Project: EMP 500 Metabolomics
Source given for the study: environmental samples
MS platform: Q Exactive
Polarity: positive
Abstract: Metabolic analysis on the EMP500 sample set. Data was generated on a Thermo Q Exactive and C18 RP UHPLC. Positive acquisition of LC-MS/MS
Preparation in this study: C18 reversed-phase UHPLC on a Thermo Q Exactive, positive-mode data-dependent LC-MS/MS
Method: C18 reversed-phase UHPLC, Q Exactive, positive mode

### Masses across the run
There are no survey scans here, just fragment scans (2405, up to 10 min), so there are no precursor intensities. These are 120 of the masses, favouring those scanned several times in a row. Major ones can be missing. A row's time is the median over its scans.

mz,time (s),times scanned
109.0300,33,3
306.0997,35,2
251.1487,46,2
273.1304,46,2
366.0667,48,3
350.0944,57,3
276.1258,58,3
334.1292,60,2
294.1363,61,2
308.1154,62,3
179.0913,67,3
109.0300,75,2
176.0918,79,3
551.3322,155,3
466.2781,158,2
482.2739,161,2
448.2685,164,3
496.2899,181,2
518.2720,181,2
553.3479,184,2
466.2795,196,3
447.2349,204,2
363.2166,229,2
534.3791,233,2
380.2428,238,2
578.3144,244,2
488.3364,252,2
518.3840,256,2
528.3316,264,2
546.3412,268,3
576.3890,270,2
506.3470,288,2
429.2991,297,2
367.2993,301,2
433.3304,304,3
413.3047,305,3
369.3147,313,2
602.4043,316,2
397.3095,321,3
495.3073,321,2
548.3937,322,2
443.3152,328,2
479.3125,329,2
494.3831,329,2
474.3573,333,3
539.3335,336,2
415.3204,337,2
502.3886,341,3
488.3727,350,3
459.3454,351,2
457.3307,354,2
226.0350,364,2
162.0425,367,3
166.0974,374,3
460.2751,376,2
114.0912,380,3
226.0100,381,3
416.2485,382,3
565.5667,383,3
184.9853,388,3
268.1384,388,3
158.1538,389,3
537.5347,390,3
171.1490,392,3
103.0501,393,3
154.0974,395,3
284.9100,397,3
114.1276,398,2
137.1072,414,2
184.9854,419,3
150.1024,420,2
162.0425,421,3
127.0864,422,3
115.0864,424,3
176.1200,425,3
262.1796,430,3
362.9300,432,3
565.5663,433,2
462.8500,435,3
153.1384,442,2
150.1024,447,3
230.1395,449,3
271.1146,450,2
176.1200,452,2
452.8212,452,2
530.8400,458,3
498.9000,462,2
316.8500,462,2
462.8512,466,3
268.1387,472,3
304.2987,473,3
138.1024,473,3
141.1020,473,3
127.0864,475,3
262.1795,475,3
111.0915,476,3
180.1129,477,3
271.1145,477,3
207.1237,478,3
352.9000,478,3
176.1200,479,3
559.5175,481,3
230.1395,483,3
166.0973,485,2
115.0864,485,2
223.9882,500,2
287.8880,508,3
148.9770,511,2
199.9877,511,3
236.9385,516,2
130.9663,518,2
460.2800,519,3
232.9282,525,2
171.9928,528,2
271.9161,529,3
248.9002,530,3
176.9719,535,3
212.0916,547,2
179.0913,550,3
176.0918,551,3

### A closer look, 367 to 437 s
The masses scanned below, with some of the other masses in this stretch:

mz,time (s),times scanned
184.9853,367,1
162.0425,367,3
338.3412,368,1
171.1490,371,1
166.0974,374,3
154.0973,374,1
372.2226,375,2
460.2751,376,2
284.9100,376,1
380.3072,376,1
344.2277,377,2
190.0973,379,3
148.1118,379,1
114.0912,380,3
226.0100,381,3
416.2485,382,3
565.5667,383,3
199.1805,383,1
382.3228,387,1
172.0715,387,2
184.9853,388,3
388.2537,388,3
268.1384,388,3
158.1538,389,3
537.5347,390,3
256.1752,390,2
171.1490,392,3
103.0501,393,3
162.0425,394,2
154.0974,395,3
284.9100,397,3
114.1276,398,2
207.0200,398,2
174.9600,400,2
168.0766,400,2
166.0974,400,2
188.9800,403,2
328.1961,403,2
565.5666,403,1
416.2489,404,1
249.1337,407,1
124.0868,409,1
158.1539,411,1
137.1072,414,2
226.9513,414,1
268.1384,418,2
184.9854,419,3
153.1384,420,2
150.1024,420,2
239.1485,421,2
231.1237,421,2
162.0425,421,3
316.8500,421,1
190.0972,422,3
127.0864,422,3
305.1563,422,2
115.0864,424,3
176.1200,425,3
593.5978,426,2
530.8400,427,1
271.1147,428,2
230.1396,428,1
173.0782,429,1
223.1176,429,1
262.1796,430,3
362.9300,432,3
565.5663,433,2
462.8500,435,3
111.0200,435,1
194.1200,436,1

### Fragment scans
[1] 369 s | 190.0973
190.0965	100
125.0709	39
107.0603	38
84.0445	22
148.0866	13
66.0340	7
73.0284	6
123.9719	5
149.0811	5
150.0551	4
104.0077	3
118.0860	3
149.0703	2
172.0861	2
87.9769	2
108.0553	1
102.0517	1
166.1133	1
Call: C10H12N3O+; most likely C10H11N3O as [M+H]+. No structure assigned. Estimated probability 0.90.
Peaks: 190.0965 C10H12N3O+ precursor; 172.0861 C10H10N3+ (loss of H2O); 149.0703 C8H9N2O+ (loss of C2H3N); 148.0866 C8H10N3+ (loss of C2H2O); 125.0709 C6H9N2O+ (loss of C4H3N); 107.0603 C6H7N2+ (loss of C4H5NO); 84.0445 C4H6NO+; 66.0340 C4H4N+
Chance of each structure for C10H11N3O [M+H]+: Cc1cc(C)n2c(=O)cc(C)nc2n1 (in silico), p=20%; none of these, p=80%

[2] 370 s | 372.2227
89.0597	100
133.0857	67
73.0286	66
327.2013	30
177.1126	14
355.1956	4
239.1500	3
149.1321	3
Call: C15H34NO9+; most likely C15H30O9 as [M+NH4]+. No structure assigned. Estimated probability 0.99.
Peaks: 327.2013 C14H31O8+ (loss of CH3NO); 177.1126 C8H17O4+; 133.0857 C6H13O3+; 89.0597 C4H9O2+; 73.0286 C3H5O2+
Chance of each structure for C15H30O9 [M+NH4]+: O=COCCOCCOCCOCCOCCOCCOCCO (in silico), p=22%; O=C(O)CCOCCOCCOCCOCCOCCOCCO, p=5%; none of these, p=73%

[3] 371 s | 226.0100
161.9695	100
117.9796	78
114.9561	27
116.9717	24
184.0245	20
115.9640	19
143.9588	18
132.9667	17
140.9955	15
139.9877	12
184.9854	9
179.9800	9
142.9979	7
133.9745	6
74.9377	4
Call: Likely inorganic or metal-containing ion. Estimated probability 0.80.

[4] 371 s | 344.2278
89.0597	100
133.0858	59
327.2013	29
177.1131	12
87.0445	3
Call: heptaethylene glycol, OCCOCCOCCOCCOCCOCCOCCO; C14H30O8, [M+NH4]+. No standard was run. Estimated probability 0.96.
Peaks: 327.2013 C14H31O8+ (loss of NH3); 177.1131 C8H17O4+ (piece *CCOCCOCCOCCO); 133.0858 C6H13O3+ (piece *CCOCCOCCO); 89.0597 C4H9O2+ (piece *CCOCCO)
Chance of each structure for C14H30O8 [M+NH4]+: heptaethylene glycol, OCCOCCOCCOCCOCCOCCOCCO, p=96%; none of these, p=4%

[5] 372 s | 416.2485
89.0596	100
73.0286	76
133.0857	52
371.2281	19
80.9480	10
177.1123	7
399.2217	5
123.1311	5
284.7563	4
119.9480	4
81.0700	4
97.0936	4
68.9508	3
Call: C17H38NO10+; most likely C17H34O10 as [M+NH4]+. No structure assigned. Estimated probability 0.89. Likely class: Carboxylic acids and derivatives.
Peaks: 399.2217 C17H35O10+ (loss of NH3); 371.2281 C16H35O9+ (loss of CH3NO); 177.1123 C8H17O4+; 133.0857 C6H13O3+; 89.0596 C4H9O2+; 73.0286 C3H5O2+
Chance of each structure for C17H34O10 [M+NH4]+: O=COCCOCCOCCOCCOCCOCCOCCOCCO (in silico), p=21%; none of these, p=79%

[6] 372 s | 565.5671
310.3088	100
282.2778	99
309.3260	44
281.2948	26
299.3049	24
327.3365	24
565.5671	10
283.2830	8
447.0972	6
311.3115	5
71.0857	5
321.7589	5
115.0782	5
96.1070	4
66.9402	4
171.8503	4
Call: [M+H]+ of C36H72N2O2; probably N-[2-(hexadecanoylamino)ethyl]octadecanamide, CCCCCCCCCCCCCCCCCC(=O)NCCNC(=O)CCCCCCCCCCCCCCC or a near isomer. Estimated probability 0.73.
Peaks: 565.5671 C36H73N2O2+ precursor; 327.3365 C20H43N2O+; 310.3088 C20H40NO+; 309.3260 C20H41N2+; 299.3049 C18H39N2O+; 282.2778 C18H36NO+; 281.2948 C18H37N2+; 71.0857 C5H11+

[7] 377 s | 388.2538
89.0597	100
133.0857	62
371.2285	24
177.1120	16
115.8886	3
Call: Octaethylene glycol, OCCOCCOCCOCCOCCOCCOCCOCCO; C16H34O9, [M+NH4]+. No standard was run. Estimated probability 0.91.
Peaks: 371.2285 C16H35O9+ (loss of NH3); 177.1120 C8H17O4+ (piece *CCOCCOCCOCCO); 133.0857 C6H13O3+ (piece *CCOCCOCCO); 89.0597 C4H9O2+ (piece *CCOCCO)
Chance of each structure for C16H34O9 [M+NH4]+: Octaethylene glycol, OCCOCCOCCOCCOCCOCCOCCOCCO, p=91%; none of these, p=9%

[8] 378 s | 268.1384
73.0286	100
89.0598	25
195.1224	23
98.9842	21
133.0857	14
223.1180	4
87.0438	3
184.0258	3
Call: C10H22NO7+; most likely C10H18O7 as [M+NH4]+. No structure assigned. Estimated probability 0.97.
Peaks: 223.1180 C9H19O6+ (loss of CH3NO); 195.1224 C8H19O5+ (loss of C2H3NO2); 133.0857 C6H13O3+; 89.0598 C4H9O2+; 73.0286 C3H5O2+
Chance of each structure for C10H18O7 [M+NH4]+: 2-[2-[2-(2-formyloxyethoxy)ethoxy]ethoxy]ethyl formate, O=COCCOCCOCCOCCOC=O, p=44%; O=CC(=O)OCCOCCOCCOCCO (in silico), p=6%; none of these, p=50%

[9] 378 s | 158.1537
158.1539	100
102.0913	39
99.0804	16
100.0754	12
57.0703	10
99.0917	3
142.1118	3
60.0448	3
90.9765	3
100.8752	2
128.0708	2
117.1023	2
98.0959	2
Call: C9H20NO+; most likely C9H19NO as [M+H]+. No structure assigned. Estimated probability 0.92.
Peaks: 158.1539 C9H20NO+ precursor; 102.0913 C5H12NO+ (loss of C4H8); 100.0754 C5H10NO+ (loss of C4H10); 99.0804 C6H11O+ (loss of C3H9N); 98.0959 C6H12N+ (loss of C3H8O); 60.0448 C2H6NO+ (loss of C7H14); 57.0703 C4H9+
Chance of each structure for C9H19NO [M+H]+: N,N-dibutylformamide, CCCCN(C=O)CCCC, p=8%; N-heptylacetamide, CCCCCCCNC(C)=O, p=5%; 3-methyl-N-propylpentanamide, CCCNC(=O)CC(C)CC, p=5%; none of these, p=82%

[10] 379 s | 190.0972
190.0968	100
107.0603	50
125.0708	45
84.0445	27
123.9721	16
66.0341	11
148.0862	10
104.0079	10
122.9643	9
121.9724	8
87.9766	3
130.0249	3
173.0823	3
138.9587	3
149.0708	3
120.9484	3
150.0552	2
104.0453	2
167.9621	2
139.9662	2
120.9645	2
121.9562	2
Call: C10H12N3O+; most likely C10H11N3O as [M+H]+. No structure assigned. Estimated probability 0.91.
Peaks: 190.0968 C10H12N3O+ precursor; 149.0708 C8H9N2O+ (loss of C2H3N); 148.0862 C8H10N3+ (loss of C2H2O); 125.0708 C6H9N2O+ (loss of C4H3N); 107.0603 C6H7N2+ (loss of C4H5NO); 84.0445 C4H6NO+; 66.0341 C4H4N+
Chance of each structure for C10H11N3O [M+H]+: Cc1cc(C)n2c(=O)cc(C)nc2n1 (in silico), p=20%; none of these, p=80%

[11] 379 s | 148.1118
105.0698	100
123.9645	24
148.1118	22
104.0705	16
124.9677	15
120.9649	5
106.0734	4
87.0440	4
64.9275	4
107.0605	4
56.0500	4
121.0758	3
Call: The ion is C10H14N+. Estimated probability 0.99.
Peaks: 148.1118 C10H14N+ precursor; 105.0698 C8H9+ (loss of C2H5N)

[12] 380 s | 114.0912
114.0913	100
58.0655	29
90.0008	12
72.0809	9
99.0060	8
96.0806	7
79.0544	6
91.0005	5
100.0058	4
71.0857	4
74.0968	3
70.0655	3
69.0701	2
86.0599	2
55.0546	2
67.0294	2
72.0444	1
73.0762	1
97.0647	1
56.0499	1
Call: The ion is C6H12NO+. Estimated probability 0.99.
Peaks: 114.0913 C6H12NO+ precursor; 97.0647 C6H9O+ (loss of NH3); 96.0806 C6H10N+ (loss of H2O); 86.0599 C4H8NO+ (loss of C2H4); 79.0544 C6H7+ (loss of H2O + NH3); 72.0809 C4H10N+ (loss of C2H2O); 72.0444 C3H6NO+ (loss of C3H6); 71.0857 C5H11+ (loss of HNCO); 70.0655 C4H8N+ (loss of C2H4O); 69.0701 C5H9+ (loss of CH3NO); 58.0655 C3H8N+ (loss of C3H4O); 55.0546 C4H7+ (loss of C2H5NO)

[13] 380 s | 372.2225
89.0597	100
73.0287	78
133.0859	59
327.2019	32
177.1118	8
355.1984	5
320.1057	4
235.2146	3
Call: C15H34NO9+; most likely C15H30O9 as [M+NH4]+. No structure assigned. Estimated probability 0.99. Likely class: Carboxylic acids and derivatives.
Peaks: 327.2019 C14H31O8+ (loss of CH3NO); 177.1118 C8H17O4+; 133.0859 C6H13O3+; 89.0597 C4H9O2+; 73.0287 C3H5O2+
Chance of each structure for C15H30O9 [M+NH4]+: O=COCCOCCOCCOCCOCCOCCOCCO (in silico), p=22%; O=C(O)CCOCCOCCOCCOCCOCCOCCO, p=5%; none of these, p=73%

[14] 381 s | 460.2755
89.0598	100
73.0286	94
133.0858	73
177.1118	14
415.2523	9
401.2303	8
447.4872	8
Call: C19H42NO11+; most likely C19H38O11 as [M+NH4]+. No structure assigned. Estimated probability 0.96.
Peaks: 415.2523 C18H39O10+ (loss of CH3NO); 177.1118 C8H17O4+; 133.0858 C6H13O3+; 89.0598 C4H9O2+; 73.0286 C3H5O2+
Chance of each structure for C19H38O11 [M+NH4]+: O=COCCOCCOCCOCCOCCOCCOCCOCCOCCO (in silico), p=21%; none of these, p=79%

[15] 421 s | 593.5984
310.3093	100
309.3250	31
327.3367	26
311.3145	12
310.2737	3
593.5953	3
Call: [M+H]+ of C38H76N2O2; probably CCCCCCCCCCCCCCCCCC(=O)NCCNC(=O)CCCCCCCCCCCCCCCCC or a near isomer. Estimated probability 0.75.
Peaks: 593.5953 C38H77N2O2+ precursor; 327.3367 C20H43N2O+; 310.3093 C20H40NO+; 309.3250 C20H41N2+

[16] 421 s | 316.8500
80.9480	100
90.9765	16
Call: Likely inorganic or metal-containing ion. Estimated probability 0.80.

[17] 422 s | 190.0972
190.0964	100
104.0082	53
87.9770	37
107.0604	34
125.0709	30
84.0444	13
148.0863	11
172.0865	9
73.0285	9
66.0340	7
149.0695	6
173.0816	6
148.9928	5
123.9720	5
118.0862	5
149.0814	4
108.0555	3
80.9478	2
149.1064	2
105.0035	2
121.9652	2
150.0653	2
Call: Ion formula probably C10H12N3O+.

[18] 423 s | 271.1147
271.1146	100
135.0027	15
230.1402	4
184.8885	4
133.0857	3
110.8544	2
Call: Likely inorganic or metal-containing ion. A better scan would help confirm this. Estimated probability 0.78.

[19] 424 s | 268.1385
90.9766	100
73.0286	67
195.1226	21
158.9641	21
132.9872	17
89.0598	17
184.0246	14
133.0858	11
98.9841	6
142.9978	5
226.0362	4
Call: The ion is C10H22NO7+. A better scan would help confirm this. Much of the strong signal is not assigned to this ion.

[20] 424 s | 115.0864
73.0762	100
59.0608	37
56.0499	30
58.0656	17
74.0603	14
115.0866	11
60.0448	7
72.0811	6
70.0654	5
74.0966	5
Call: C5H11N2O+; most likely C5H10N2O as [M+H]+. No structure assigned. Estimated probability 0.89.
Peaks: 115.0866 C5H11N2O+ precursor; 74.0603 C3H8NO+ (loss of C2H3N); 73.0762 C3H9N2+ (loss of C2H2O); 72.0811 C4H10N+ (loss of HNCO); 70.0654 C4H8N+ (loss of CH3NO); 60.0448 C2H6NO+ (loss of C3H5N); 59.0608 C2H7N2+ (loss of C3H4O); 58.0656 C3H8N+ (loss of C2H3NO); 56.0499 C3H6N+ (loss of C2H5NO)
Chance of each structure for C5H10N2O [M+H]+: N-(1-aminopropylidene)acetamide, CCC(N)=NC(C)=O, p=10%; N-ethanimidoyl-N-methylacetamide, CC(=N)N(C)C(C)=O, p=5%; none of these, p=85%

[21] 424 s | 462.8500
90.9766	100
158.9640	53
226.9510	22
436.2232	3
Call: Likely salt cluster ion: C4H8O10Cl2Na6K+. Estimated probability 0.87.

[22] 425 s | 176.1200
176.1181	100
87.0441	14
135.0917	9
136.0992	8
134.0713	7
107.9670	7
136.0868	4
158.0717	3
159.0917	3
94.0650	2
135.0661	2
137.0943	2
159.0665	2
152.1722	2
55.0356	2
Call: Ion formula probably C10H14N3+.

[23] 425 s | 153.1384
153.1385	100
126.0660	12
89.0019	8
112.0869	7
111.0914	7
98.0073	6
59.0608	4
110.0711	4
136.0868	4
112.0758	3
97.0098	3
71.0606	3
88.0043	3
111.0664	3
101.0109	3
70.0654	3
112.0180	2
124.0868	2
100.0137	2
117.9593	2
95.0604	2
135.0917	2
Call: Ion formula probably C9H17N2+.

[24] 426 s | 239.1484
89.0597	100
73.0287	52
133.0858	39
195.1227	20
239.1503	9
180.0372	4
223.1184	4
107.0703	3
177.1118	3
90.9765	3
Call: Likely pentaethylene glycol, OCCOCCOCCOCCOCCO (C10H22O6, [M+H]+). Estimated probability 0.88. Likely class: Organooxygen compounds.
Peaks: 239.1503 C10H23O6+ precursor; 195.1227 C8H19O5+ (loss of C2H4O); 133.0858 C6H13O3+ (piece *CCOCCOCCO); 89.0597 C4H9O2+ (piece *CCOCCO); 73.0287 C3H5O2+
Chance of each structure for C10H22O6 [M+H]+: pentaethylene glycol, OCCOCCOCCOCCOCCO, p=88%; none of these, p=12%

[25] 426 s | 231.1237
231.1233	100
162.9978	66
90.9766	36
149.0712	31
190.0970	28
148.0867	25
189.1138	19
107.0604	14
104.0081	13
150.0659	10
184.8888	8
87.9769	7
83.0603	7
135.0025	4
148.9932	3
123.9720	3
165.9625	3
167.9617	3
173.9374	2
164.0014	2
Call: The ion is C12H15N4O+. A better scan would help confirm this. Estimated probability 0.97.
Peaks: 231.1233 C12H15N4O+ precursor; 190.0970 C10H12N3O+ (loss of C2H3N); 189.1138 C10H13N4+ (loss of C2H2O); 150.0659 C7H8N3O+ (loss of C5H7N); 149.0712 C8H9N2O+ (loss of C4H6N2); 148.0867 C8H10N3+ (loss of C4H5NO); 107.0604 C6H7N2+; 83.0603 C4H7N2+

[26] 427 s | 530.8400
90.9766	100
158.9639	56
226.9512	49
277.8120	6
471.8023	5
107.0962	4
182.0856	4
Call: Likely salt cluster ion: C5H9O12Cl2Na7K+. Estimated probability 0.85.

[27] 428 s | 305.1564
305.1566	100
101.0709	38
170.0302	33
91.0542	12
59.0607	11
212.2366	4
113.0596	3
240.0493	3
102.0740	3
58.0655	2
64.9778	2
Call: The ion is C12H26NaO7+. This ion alone may not settle the call.

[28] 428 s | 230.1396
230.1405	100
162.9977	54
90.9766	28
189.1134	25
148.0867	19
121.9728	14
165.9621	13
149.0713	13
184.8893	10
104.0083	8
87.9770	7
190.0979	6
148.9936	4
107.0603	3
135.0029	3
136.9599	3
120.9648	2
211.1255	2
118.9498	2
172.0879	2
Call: Ion formula probably C12H16N5+. A better scan would help confirm this.

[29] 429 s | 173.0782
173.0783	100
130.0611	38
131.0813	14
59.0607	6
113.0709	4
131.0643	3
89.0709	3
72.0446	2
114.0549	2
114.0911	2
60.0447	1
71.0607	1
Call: Fragments with one fitting formula: 131.0813 C5H11N2O2+, 113.0709 C5H9N2O+.

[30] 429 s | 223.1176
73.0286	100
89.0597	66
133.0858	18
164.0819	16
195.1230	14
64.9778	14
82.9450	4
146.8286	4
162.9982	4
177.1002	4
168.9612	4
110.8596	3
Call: [M+H]+ of C9H18O6; best candidate, uncertain: 2-[2-[2-(2-hydroxyethoxy)ethoxy]ethoxy]ethyl formate, O=COCCOCCOCCOCCO. Estimated probability 0.53. Likely class: Carboxylic acids and derivatives.
Peaks: 195.1230 C8H19O5+ (loss of CO); 133.0858 C6H13O3+ (loss of C3H6O3); 89.0597 C4H9O2+; 73.0286 C3H5O2+
Chance of each structure for C9H18O6 [M+H]+: 2-[2-[2-(2-hydroxyethoxy)ethoxy]ethoxy]ethyl formate, O=COCCOCCOCCOCCO, p=53%; none of these, p=47%

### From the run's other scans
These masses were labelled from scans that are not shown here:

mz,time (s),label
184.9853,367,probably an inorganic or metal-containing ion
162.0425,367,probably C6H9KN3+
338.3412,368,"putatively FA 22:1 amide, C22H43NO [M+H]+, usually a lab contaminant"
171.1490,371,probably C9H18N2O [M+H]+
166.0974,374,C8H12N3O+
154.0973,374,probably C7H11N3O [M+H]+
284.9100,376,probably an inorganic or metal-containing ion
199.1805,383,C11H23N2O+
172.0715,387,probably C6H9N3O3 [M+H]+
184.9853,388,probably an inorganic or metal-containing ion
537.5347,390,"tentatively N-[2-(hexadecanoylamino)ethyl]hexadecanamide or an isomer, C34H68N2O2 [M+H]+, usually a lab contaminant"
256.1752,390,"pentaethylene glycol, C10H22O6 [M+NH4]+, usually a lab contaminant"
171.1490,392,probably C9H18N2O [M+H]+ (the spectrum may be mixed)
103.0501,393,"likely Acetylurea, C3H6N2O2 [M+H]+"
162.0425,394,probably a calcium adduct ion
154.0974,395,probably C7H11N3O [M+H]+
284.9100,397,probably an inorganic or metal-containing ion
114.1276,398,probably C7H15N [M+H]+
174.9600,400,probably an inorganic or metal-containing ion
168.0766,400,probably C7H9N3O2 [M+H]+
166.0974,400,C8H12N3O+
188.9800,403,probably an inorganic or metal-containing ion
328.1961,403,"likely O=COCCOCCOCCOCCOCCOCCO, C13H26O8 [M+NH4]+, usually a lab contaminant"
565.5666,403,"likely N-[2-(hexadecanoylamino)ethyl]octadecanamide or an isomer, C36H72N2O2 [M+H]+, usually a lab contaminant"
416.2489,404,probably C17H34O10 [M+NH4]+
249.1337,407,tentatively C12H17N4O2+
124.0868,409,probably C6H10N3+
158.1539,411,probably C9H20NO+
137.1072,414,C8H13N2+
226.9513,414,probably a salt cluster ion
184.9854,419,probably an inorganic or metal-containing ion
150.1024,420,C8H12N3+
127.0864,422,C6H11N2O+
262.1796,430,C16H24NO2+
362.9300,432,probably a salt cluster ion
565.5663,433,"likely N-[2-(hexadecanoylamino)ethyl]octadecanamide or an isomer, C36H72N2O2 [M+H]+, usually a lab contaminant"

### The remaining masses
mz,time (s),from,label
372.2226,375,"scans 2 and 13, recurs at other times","probably C15H30O9 [M+NH4]+ (perhaps background, or a peak's tail)"
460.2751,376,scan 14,probably C19H38O11 [M+NH4]+
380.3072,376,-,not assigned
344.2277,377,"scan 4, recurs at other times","heptaethylene glycol, C14H30O8 [M+NH4]+, usually a lab contaminant (perhaps background, or a peak's tail)"
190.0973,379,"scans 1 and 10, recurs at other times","probably C10H11N3O [M+H]+ (perhaps background, or a peak's tail)"
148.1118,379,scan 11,C10H14N+
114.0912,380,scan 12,C6H12NO+
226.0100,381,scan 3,probably an inorganic or metal-containing ion
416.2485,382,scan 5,probably C17H34O10 [M+NH4]+
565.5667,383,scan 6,"likely N-[2-(hexadecanoylamino)ethyl]octadecanamide or an isomer, C36H72N2O2 [M+H]+, usually a lab contaminant"
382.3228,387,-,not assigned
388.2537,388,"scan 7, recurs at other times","Octaethylene glycol, C16H34O9 [M+NH4]+, usually a lab contaminant (perhaps background, or a peak's tail)"
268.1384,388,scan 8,probably C10H18O7 [M+NH4]+
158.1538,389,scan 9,probably C9H19NO [M+H]+
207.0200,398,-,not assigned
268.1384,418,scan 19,probably C10H22NO7+ (the spectrum may be mixed)
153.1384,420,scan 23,tentatively C9H17N2+
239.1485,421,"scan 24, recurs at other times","likely pentaethylene glycol, C10H22O6 [M+H]+, usually a lab contaminant (perhaps background, or a peak's tail)"
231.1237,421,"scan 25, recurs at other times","probably C12H15N4O+ (perhaps background, or a peak's tail)"
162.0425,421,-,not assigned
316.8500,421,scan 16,probably an inorganic or metal-containing ion
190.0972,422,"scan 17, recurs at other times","tentatively C10H12N3O+ (perhaps background, or a peak's tail)"
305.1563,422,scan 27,probably C12H26NaO7+
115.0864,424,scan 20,probably C5H10N2O [M+H]+
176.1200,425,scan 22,tentatively C10H14N3+
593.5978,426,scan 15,"likely CCCCCCCCCCCCCCCCCC(=O)NCCNC(=O)CCCCCCCCCCCCCCCCC or an isomer, C38H76N2O2 [M+H]+, usually a lab contaminant"
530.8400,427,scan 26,probably a salt cluster ion
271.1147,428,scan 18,probably an inorganic or metal-containing ion
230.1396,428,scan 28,tentatively C12H16N5+
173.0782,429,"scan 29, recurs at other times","not assigned (perhaps background, or a peak's tail)"
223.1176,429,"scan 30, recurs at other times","tentatively 2-[2-[2-(2-hydroxyethoxy)ethoxy]ethoxy]ethyl formate, C9H18O6 [M+H]+, usually a lab contaminant (perhaps background, or a peak's tail)"
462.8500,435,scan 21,probably a salt cluster ion
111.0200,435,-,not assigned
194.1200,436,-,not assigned